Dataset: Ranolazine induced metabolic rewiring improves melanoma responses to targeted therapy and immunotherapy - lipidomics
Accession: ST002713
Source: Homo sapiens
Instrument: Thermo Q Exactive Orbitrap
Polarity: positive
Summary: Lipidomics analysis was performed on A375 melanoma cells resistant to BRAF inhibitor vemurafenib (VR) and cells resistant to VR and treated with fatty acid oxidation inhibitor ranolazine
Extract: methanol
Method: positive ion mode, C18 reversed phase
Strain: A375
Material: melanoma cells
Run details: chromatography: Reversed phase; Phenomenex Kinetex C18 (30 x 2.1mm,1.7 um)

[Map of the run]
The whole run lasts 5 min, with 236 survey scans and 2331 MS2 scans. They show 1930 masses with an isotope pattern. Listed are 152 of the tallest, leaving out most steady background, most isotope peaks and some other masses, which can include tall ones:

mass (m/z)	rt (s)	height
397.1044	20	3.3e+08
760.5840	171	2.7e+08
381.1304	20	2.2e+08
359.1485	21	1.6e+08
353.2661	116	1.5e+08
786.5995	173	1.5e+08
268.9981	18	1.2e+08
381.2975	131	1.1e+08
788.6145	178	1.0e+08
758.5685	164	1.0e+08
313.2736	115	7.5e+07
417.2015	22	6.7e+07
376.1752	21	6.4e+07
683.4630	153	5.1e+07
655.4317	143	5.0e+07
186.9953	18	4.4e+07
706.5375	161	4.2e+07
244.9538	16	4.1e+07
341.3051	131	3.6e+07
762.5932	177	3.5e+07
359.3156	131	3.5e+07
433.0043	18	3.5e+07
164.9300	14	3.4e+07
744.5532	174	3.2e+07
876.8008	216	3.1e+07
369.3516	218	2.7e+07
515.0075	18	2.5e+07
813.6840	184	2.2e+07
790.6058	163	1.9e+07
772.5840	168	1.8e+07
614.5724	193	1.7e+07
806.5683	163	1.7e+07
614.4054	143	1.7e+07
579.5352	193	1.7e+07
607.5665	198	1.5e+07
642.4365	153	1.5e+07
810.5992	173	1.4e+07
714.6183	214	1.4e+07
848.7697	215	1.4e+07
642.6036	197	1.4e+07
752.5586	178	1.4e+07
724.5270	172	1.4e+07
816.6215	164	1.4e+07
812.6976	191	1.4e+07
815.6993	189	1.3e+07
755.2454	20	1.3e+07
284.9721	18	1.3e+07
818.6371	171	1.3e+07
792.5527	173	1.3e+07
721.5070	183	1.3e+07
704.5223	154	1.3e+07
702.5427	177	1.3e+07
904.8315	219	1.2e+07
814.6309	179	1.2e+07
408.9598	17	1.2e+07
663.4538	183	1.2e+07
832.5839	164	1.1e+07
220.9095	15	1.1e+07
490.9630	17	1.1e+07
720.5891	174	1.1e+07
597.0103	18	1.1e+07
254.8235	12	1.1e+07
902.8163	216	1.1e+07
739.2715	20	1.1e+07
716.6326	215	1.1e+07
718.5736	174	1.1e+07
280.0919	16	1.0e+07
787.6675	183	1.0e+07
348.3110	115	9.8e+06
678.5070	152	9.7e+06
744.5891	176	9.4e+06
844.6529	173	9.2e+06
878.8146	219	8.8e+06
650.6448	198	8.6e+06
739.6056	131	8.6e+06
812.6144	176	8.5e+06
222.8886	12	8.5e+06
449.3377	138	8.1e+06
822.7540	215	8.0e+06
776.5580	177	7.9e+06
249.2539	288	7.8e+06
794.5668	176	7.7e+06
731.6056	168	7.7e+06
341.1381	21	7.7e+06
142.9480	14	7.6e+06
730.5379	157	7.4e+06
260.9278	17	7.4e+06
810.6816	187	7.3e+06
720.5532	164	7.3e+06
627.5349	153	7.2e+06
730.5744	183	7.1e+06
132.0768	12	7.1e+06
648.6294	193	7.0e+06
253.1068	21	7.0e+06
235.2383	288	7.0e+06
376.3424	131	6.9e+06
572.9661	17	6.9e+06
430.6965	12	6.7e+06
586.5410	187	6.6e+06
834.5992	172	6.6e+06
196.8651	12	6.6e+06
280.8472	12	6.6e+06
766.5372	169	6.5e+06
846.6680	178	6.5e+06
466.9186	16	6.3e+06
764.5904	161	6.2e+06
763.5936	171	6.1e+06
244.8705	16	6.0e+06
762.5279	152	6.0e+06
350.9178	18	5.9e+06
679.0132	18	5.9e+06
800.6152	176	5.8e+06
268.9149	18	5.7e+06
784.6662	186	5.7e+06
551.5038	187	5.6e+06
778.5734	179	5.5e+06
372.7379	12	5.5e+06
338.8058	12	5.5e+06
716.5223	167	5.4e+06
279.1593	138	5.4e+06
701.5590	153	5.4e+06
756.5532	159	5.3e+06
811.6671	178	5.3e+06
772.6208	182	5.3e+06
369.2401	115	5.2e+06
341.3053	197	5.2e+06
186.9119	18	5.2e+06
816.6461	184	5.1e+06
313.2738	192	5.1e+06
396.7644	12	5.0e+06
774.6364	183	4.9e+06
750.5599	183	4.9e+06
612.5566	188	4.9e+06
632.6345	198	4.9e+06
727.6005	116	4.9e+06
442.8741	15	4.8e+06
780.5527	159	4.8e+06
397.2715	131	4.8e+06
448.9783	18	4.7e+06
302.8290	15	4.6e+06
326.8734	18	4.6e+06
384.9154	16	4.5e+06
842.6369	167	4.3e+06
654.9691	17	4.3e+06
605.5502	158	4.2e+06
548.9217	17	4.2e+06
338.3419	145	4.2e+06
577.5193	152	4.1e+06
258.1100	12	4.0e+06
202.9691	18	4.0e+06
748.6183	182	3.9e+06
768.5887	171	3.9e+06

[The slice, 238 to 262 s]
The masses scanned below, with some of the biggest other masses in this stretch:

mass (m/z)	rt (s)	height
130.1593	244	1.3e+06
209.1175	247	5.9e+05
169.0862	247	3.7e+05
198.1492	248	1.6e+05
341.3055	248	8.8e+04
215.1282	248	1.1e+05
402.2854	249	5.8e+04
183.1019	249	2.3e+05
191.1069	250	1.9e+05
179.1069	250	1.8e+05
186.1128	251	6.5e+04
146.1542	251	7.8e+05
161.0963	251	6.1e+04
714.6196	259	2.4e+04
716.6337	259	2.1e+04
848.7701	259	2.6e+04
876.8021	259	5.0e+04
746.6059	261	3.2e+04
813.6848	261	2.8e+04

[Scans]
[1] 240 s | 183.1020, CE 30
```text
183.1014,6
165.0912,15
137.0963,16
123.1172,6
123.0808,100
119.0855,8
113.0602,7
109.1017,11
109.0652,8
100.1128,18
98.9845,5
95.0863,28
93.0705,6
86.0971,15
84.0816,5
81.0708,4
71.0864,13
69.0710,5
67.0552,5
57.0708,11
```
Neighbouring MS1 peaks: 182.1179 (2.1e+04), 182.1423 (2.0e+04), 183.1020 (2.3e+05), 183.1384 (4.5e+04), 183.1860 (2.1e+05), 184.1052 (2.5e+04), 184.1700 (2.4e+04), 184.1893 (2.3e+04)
Precursor loses C2H4O2 to 123.0808. Low-mass fragments fit 123.1172 C9H15+, 119.0855 C9H11+, 109.1017 C8H13+, 95.0863 C7H11+, 93.0705 C7H9+, 71.0864 C5H11+, 57.0708 C4H9+. No formula scored well. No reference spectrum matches. The spectrum may be mixed.

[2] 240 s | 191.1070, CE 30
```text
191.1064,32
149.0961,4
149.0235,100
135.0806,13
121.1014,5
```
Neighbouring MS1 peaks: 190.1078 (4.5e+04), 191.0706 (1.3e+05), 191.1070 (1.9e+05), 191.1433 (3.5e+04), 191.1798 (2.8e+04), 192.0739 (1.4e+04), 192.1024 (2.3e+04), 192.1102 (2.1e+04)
Composition C12H15O2+; not identified further. This ion alone may not settle the call. Much of the strong signal is not assigned to this ion. The spectrum may be mixed.

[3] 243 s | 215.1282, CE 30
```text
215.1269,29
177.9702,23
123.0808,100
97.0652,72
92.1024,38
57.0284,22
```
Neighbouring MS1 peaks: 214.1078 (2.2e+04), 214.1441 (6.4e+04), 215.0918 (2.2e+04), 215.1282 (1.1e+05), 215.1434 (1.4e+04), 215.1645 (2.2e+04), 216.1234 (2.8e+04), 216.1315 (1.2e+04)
Ion C11H19O4+, likely [M+H]+ of C11H18O4; structure open. A better scan would help confirm this.
Peak formulas, by exact mass: 97.0652 C6H9O+ | 123.0808 C8H11O+ (loss of C3H8O3) | 215.1269 precursor

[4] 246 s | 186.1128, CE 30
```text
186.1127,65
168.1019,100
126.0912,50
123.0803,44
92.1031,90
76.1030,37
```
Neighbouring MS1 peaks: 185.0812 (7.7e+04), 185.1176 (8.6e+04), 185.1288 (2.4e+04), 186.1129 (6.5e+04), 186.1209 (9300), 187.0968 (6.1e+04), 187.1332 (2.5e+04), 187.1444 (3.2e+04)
Composition C9H16NO3+; not identified further.
Peak formulas, by exact mass: 123.0803 C8H11O+ (loss of CH5NO2) | 126.0912 C7H12NO+ (loss of C2H4O2) | 168.1019 C9H14NO2+ (loss of H2O) | 186.1127 precursor
Ranked candidates for C9H15NO3 [M+H]+: Ecgonine, CN1C2CCC1C(C(=O)O)C(O)C2, p=0.36 | methyl 3-hydroxy-1-azabicyclo[2.2.2]octane-3-carboxylate, COC(=O)C1(O)CN2CCC1CC2, p=0.04 | 3-(2-oxoazepan-1-yl)propanoic acid, O=C(O)CCN1CCCCCC1=O, p=0.04 | something else, p=0.56

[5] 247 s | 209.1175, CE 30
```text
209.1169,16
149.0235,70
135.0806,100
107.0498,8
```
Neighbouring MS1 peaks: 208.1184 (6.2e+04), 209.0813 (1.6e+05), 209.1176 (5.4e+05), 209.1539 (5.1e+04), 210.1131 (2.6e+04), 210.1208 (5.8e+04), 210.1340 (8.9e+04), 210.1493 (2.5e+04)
Composition C12H17O3+; not identified further. Possibly formed in the source.
Peak formulas, by exact mass: 107.0498 C7H7O+ | 135.0806 C9H11O+ (loss of C3H6O2) | 209.1169 precursor

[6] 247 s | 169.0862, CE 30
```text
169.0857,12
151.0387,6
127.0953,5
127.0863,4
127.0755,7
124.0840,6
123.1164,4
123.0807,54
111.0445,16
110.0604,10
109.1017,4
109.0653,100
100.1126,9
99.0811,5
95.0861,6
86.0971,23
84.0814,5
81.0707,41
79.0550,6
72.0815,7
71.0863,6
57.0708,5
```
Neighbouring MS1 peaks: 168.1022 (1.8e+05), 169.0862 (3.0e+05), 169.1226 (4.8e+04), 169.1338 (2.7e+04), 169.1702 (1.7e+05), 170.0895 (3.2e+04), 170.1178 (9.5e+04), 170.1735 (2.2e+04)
Precursor loses CH2O2 to 123.0807, C2H4O2 to 109.0653. Low-mass fragments fit 111.0445 C6H7O2+, 109.0653 C7H9O+, 95.0861 C7H11+, 81.0707 C6H9+, 79.0550 C6H7+, 71.0863 C5H11+. No formula scored well. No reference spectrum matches. The spectrum may be mixed.

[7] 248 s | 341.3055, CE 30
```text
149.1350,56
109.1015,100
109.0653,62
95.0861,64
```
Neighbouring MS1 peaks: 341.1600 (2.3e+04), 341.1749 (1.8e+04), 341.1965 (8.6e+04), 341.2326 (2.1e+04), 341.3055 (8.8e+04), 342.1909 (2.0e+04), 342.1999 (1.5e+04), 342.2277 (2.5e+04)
Composition C21H41O3+; not identified further.
Peak formulas, by exact mass: 95.0861 C7H11+ | 109.0653 C7H9O+ | 109.1015 C8H13+

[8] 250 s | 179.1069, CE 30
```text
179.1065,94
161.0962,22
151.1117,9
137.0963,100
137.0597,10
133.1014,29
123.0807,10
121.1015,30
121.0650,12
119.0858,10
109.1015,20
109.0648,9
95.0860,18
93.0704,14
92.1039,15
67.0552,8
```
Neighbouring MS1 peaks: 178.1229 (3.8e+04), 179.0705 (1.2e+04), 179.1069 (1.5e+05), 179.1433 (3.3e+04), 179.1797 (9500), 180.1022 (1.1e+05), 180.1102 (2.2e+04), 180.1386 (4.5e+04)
Composition C11H15O2+; not identified further.
Peak formulas, by exact mass: 67.0552 C5H7+ | 93.0704 C7H9+ (loss of C4H6O2) | 95.0860 C7H11+ (loss of C4H4O2) | 109.0648 C7H9O+ (loss of C4H6O) | 109.1015 C8H13+ (loss of C3H2O2) | 119.0858 C9H11+ (loss of C2H4O2) | 121.0650 C8H9O+ (loss of C3H6O) | 121.1015 C9H13+ (loss of C2H2O2) | 123.0807 C8H11O+ (loss of C3H4O) | 133.1014 C10H13+ (loss of CH2O2) | 137.0597 C8H9O2+ (loss of C3H6) | 137.0963 C9H13O+ (loss of C2H2O) | 151.1117 C10H15O+ (loss of CO) | 161.0962 C11H13O+ (loss of H2O) | 179.1065 precursor

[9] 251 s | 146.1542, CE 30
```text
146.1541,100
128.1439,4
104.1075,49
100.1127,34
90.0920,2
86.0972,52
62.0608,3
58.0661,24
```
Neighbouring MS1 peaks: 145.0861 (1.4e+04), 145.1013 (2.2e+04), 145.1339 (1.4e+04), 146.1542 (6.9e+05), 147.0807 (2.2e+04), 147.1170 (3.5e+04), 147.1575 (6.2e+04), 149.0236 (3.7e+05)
Ion C8H20NO+, likely [M+H]+ of C8H19NO; structure open.
Peak formulas, by exact mass: 58.0661 C3H8N+ (loss of C5H12O) | 62.0608 C2H8NO+ (loss of C6H12) | 86.0972 C5H12N+ (loss of C3H8O) | 90.0920 C4H12NO+ (loss of C4H8) | 100.1127 C6H14N+ (loss of C2H6O) | 104.1075 C5H14NO+ (loss of C3H6) | 128.1439 C8H18N+ (loss of H2O) | 146.1541 precursor
Ranked candidates for C8H19NO [M+H]+: N-ethyl-N-propylpropan-1-amine oxide, CCC[N+]([O-])(CC)CCC, p=0.31 | CCCC[N+](C)([O-])CCC (in silico), p=0.06 | something else, p=0.63

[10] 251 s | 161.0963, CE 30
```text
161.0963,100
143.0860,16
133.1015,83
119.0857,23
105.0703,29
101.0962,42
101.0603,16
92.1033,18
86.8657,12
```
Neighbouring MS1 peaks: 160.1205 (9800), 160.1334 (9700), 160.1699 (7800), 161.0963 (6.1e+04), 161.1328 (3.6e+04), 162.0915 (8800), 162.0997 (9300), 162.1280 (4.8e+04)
Composition C11H13O+; not identified further.
Peak formulas, by exact mass: 105.0703 C8H9+ (loss of C3H4O) | 119.0857 C9H11+ (loss of C2H2O) | 133.1015 C10H13+ (loss of CO) | 143.0860 C11H11+ (loss of H2O) | 161.0963 precursor

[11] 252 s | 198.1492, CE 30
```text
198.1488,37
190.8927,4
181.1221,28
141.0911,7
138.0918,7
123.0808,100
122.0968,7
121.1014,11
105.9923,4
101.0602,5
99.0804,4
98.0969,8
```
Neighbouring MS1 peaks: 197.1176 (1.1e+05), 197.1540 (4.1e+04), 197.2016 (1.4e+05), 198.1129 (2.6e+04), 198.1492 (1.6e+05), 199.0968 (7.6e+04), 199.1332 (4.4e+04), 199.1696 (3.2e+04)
Composition C11H20NO2+; not identified further.
Peak formulas, by exact mass: 98.0969 C6H12N+ | 99.0804 C6H11O+ (loss of C5H9NO) | 101.0602 C5H9O2+ (loss of C6H11N) | 121.1014 C9H13+ (loss of C2H7NO2) | 122.0968 C8H12N+ (loss of C3H8O2) | 123.0808 C8H11O+ (loss of C3H9NO) | 138.0918 C8H12NO+ (loss of C3H8O) | 141.0911 C8H13O2+ (loss of C3H7N) | 198.1488 precursor

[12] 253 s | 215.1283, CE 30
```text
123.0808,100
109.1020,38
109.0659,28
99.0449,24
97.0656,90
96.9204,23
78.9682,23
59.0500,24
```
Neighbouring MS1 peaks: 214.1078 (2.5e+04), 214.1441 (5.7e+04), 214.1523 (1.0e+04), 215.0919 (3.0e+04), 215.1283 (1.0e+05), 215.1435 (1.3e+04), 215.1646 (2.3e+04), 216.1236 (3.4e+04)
Ion C11H19O4+, likely [M+H]+ of C11H18O4; structure open.
Peak formulas, by exact mass: 59.0500 C3H7O+ | 97.0656 C6H9O+ | 99.0449 C5H7O2+ | 109.0659 C7H9O+ | 109.1020 C8H13+ | 123.0808 C8H11O+ (loss of C3H8O3)

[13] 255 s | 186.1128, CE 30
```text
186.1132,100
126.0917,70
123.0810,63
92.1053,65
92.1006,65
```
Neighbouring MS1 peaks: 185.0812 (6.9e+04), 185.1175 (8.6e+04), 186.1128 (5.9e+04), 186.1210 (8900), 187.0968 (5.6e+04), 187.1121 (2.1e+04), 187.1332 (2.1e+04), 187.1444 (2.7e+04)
Ion formula probably C9H16NO3+. A better scan would help confirm this.
Peak formulas, by exact mass: 123.0810 C8H11O+ (loss of CH5NO2) | 126.0917 C7H12NO+ (loss of C2H4O2) | 186.1132 precursor

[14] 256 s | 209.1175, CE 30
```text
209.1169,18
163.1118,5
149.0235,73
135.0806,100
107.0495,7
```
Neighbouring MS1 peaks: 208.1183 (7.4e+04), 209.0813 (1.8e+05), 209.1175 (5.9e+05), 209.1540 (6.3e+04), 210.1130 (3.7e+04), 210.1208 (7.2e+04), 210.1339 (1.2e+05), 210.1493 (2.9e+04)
Composition C12H17O3+; not identified further. Possibly formed in the source.
Peak formulas, by exact mass: 107.0495 C7H7O+ | 135.0806 C9H11O+ (loss of C3H6O2) | 163.1118 C11H15O+ (loss of CH2O2) | 209.1169 precursor

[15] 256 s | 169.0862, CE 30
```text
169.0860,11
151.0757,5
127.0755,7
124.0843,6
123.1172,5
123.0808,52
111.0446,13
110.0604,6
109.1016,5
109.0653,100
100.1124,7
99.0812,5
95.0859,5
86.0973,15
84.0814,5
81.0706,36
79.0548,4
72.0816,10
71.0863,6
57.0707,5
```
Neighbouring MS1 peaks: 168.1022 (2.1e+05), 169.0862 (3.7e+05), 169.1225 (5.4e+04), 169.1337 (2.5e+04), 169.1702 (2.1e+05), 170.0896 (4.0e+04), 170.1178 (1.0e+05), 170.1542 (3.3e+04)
Precursor ion composition C9H13O3+; no structure assigned.
Peak formulas, by exact mass: 57.0707 C4H9+ | 71.0863 C5H11+ (loss of C4H2O3) | 79.0548 C6H7+ (loss of C3H6O3) | 81.0706 C6H9+ (loss of C3H4O3) | 95.0859 C7H11+ (loss of C2H2O3) | 99.0812 C6H11O+ (loss of C3H2O2) | 109.0653 C7H9O+ (loss of C2H4O2) | 111.0446 C6H7O2+ (loss of C3H6O) | 123.0808 C8H11O+ (loss of CH2O2) | 127.0755 C7H11O2+ (loss of C2H2O) | 151.0757 C9H11O2+ (loss of H2O) | 169.0860 precursor

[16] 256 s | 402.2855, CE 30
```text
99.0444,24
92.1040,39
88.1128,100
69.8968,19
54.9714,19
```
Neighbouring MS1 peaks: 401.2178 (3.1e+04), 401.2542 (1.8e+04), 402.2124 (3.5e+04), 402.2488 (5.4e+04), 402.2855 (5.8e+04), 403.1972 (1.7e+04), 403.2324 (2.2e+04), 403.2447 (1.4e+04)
Ion formula probably C21H40NO6+. The spectrum may be mixed.
Peak formulas, by exact mass: 88.1128 C5H14N+ | 99.0444 C5H7O2+

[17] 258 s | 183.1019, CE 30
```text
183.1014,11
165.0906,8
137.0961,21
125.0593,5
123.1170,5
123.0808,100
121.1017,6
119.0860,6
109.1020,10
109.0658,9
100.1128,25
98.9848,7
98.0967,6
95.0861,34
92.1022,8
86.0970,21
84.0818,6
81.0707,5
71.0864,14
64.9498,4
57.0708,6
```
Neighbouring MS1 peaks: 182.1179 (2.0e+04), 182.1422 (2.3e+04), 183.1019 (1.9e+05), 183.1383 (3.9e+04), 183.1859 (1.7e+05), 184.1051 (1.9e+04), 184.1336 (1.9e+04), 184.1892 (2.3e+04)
Precursor loses C2H4O2 to 123.0808. Low-mass fragments fit 121.1017 C9H13+, 119.0860 C9H11+, 109.1020 C8H13+, 109.0658 C7H9O+, 95.0861 C7H11+, 81.0707 C6H9+, 71.0864 C5H11+, 57.0708 C4H9+. No formula scored well. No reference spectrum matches. The spectrum may be mixed.

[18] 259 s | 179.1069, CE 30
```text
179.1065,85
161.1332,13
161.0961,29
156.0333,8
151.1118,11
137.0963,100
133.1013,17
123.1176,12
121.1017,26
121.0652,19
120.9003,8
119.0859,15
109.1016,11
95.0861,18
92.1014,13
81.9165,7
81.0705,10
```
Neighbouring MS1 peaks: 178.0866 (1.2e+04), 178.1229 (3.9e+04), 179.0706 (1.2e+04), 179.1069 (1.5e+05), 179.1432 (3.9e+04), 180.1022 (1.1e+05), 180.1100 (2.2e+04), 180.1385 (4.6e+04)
Composition C11H15O2+; not identified further.
Peak formulas, by exact mass: 81.0705 C6H9+ (loss of C5H6O2) | 95.0861 C7H11+ (loss of C4H4O2) | 109.1016 C8H13+ (loss of C3H2O2) | 119.0859 C9H11+ (loss of C2H4O2) | 121.0652 C8H9O+ (loss of C3H6O) | 121.1017 C9H13+ (loss of C2H2O2) | 123.1176 C9H15+ (loss of C2O2) | 133.1013 C10H13+ (loss of CH2O2) | 137.0963 C9H13O+ (loss of C2H2O) | 151.1118 C10H15O+ (loss of CO) | 161.0961 C11H13O+ (loss of H2O) | 179.1065 precursor

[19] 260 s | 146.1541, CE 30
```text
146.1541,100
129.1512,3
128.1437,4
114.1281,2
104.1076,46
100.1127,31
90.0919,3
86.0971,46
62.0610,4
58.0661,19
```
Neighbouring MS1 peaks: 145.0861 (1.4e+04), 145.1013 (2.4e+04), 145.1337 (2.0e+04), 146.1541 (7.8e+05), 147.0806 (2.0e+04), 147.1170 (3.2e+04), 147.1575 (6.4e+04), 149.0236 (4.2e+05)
Ion C8H20NO+, likely [M+H]+ of C8H19NO; structure open.
Peak formulas, by exact mass: 58.0661 C3H8N+ (loss of C5H12O) | 62.0610 C2H8NO+ (loss of C6H12) | 86.0971 C5H12N+ (loss of C3H8O) | 90.0919 C4H12NO+ (loss of C4H8) | 100.1127 C6H14N+ (loss of C2H6O) | 104.1076 C5H14NO+ (loss of C3H6) | 114.1281 C7H16N+ (loss of CH4O) | 128.1437 C8H18N+ (loss of H2O) | 146.1541 precursor
Ranked candidates for C8H19NO [M+H]+: N-ethyl-N-propylpropan-1-amine oxide, CCC[N+]([O-])(CC)CCC, p=0.31 | CCCC[N+](C)([O-])CCC (in silico), p=0.06 | something else, p=0.63

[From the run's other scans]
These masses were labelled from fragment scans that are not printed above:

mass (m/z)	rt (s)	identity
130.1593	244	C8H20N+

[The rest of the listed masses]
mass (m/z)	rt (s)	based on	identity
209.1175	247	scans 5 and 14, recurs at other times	C12H17O3+ (perhaps background, or a peak's tail)
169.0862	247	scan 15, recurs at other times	C9H13O3+ (perhaps background, or a peak's tail)
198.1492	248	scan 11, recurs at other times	C11H20NO2+ (perhaps background, or a peak's tail)
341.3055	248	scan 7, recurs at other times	C21H41O3+ (perhaps background, or a peak's tail)
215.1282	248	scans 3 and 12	probably C11H18O4 [M+H]+
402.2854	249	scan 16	tentatively C21H40NO6+ (the spectrum may be mixed)
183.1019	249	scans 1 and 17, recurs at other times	unlabelled (perhaps background, or a peak's tail)
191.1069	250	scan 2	probably C12H15O2+ (the spectrum may be mixed)
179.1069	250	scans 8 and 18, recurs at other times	C11H15O2+ (perhaps background, or a peak's tail)
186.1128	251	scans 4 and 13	C9H16NO3+
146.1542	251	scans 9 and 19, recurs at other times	probably C8H19NO [M+H]+ (perhaps background, or a peak's tail)
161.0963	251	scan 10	C11H13O+
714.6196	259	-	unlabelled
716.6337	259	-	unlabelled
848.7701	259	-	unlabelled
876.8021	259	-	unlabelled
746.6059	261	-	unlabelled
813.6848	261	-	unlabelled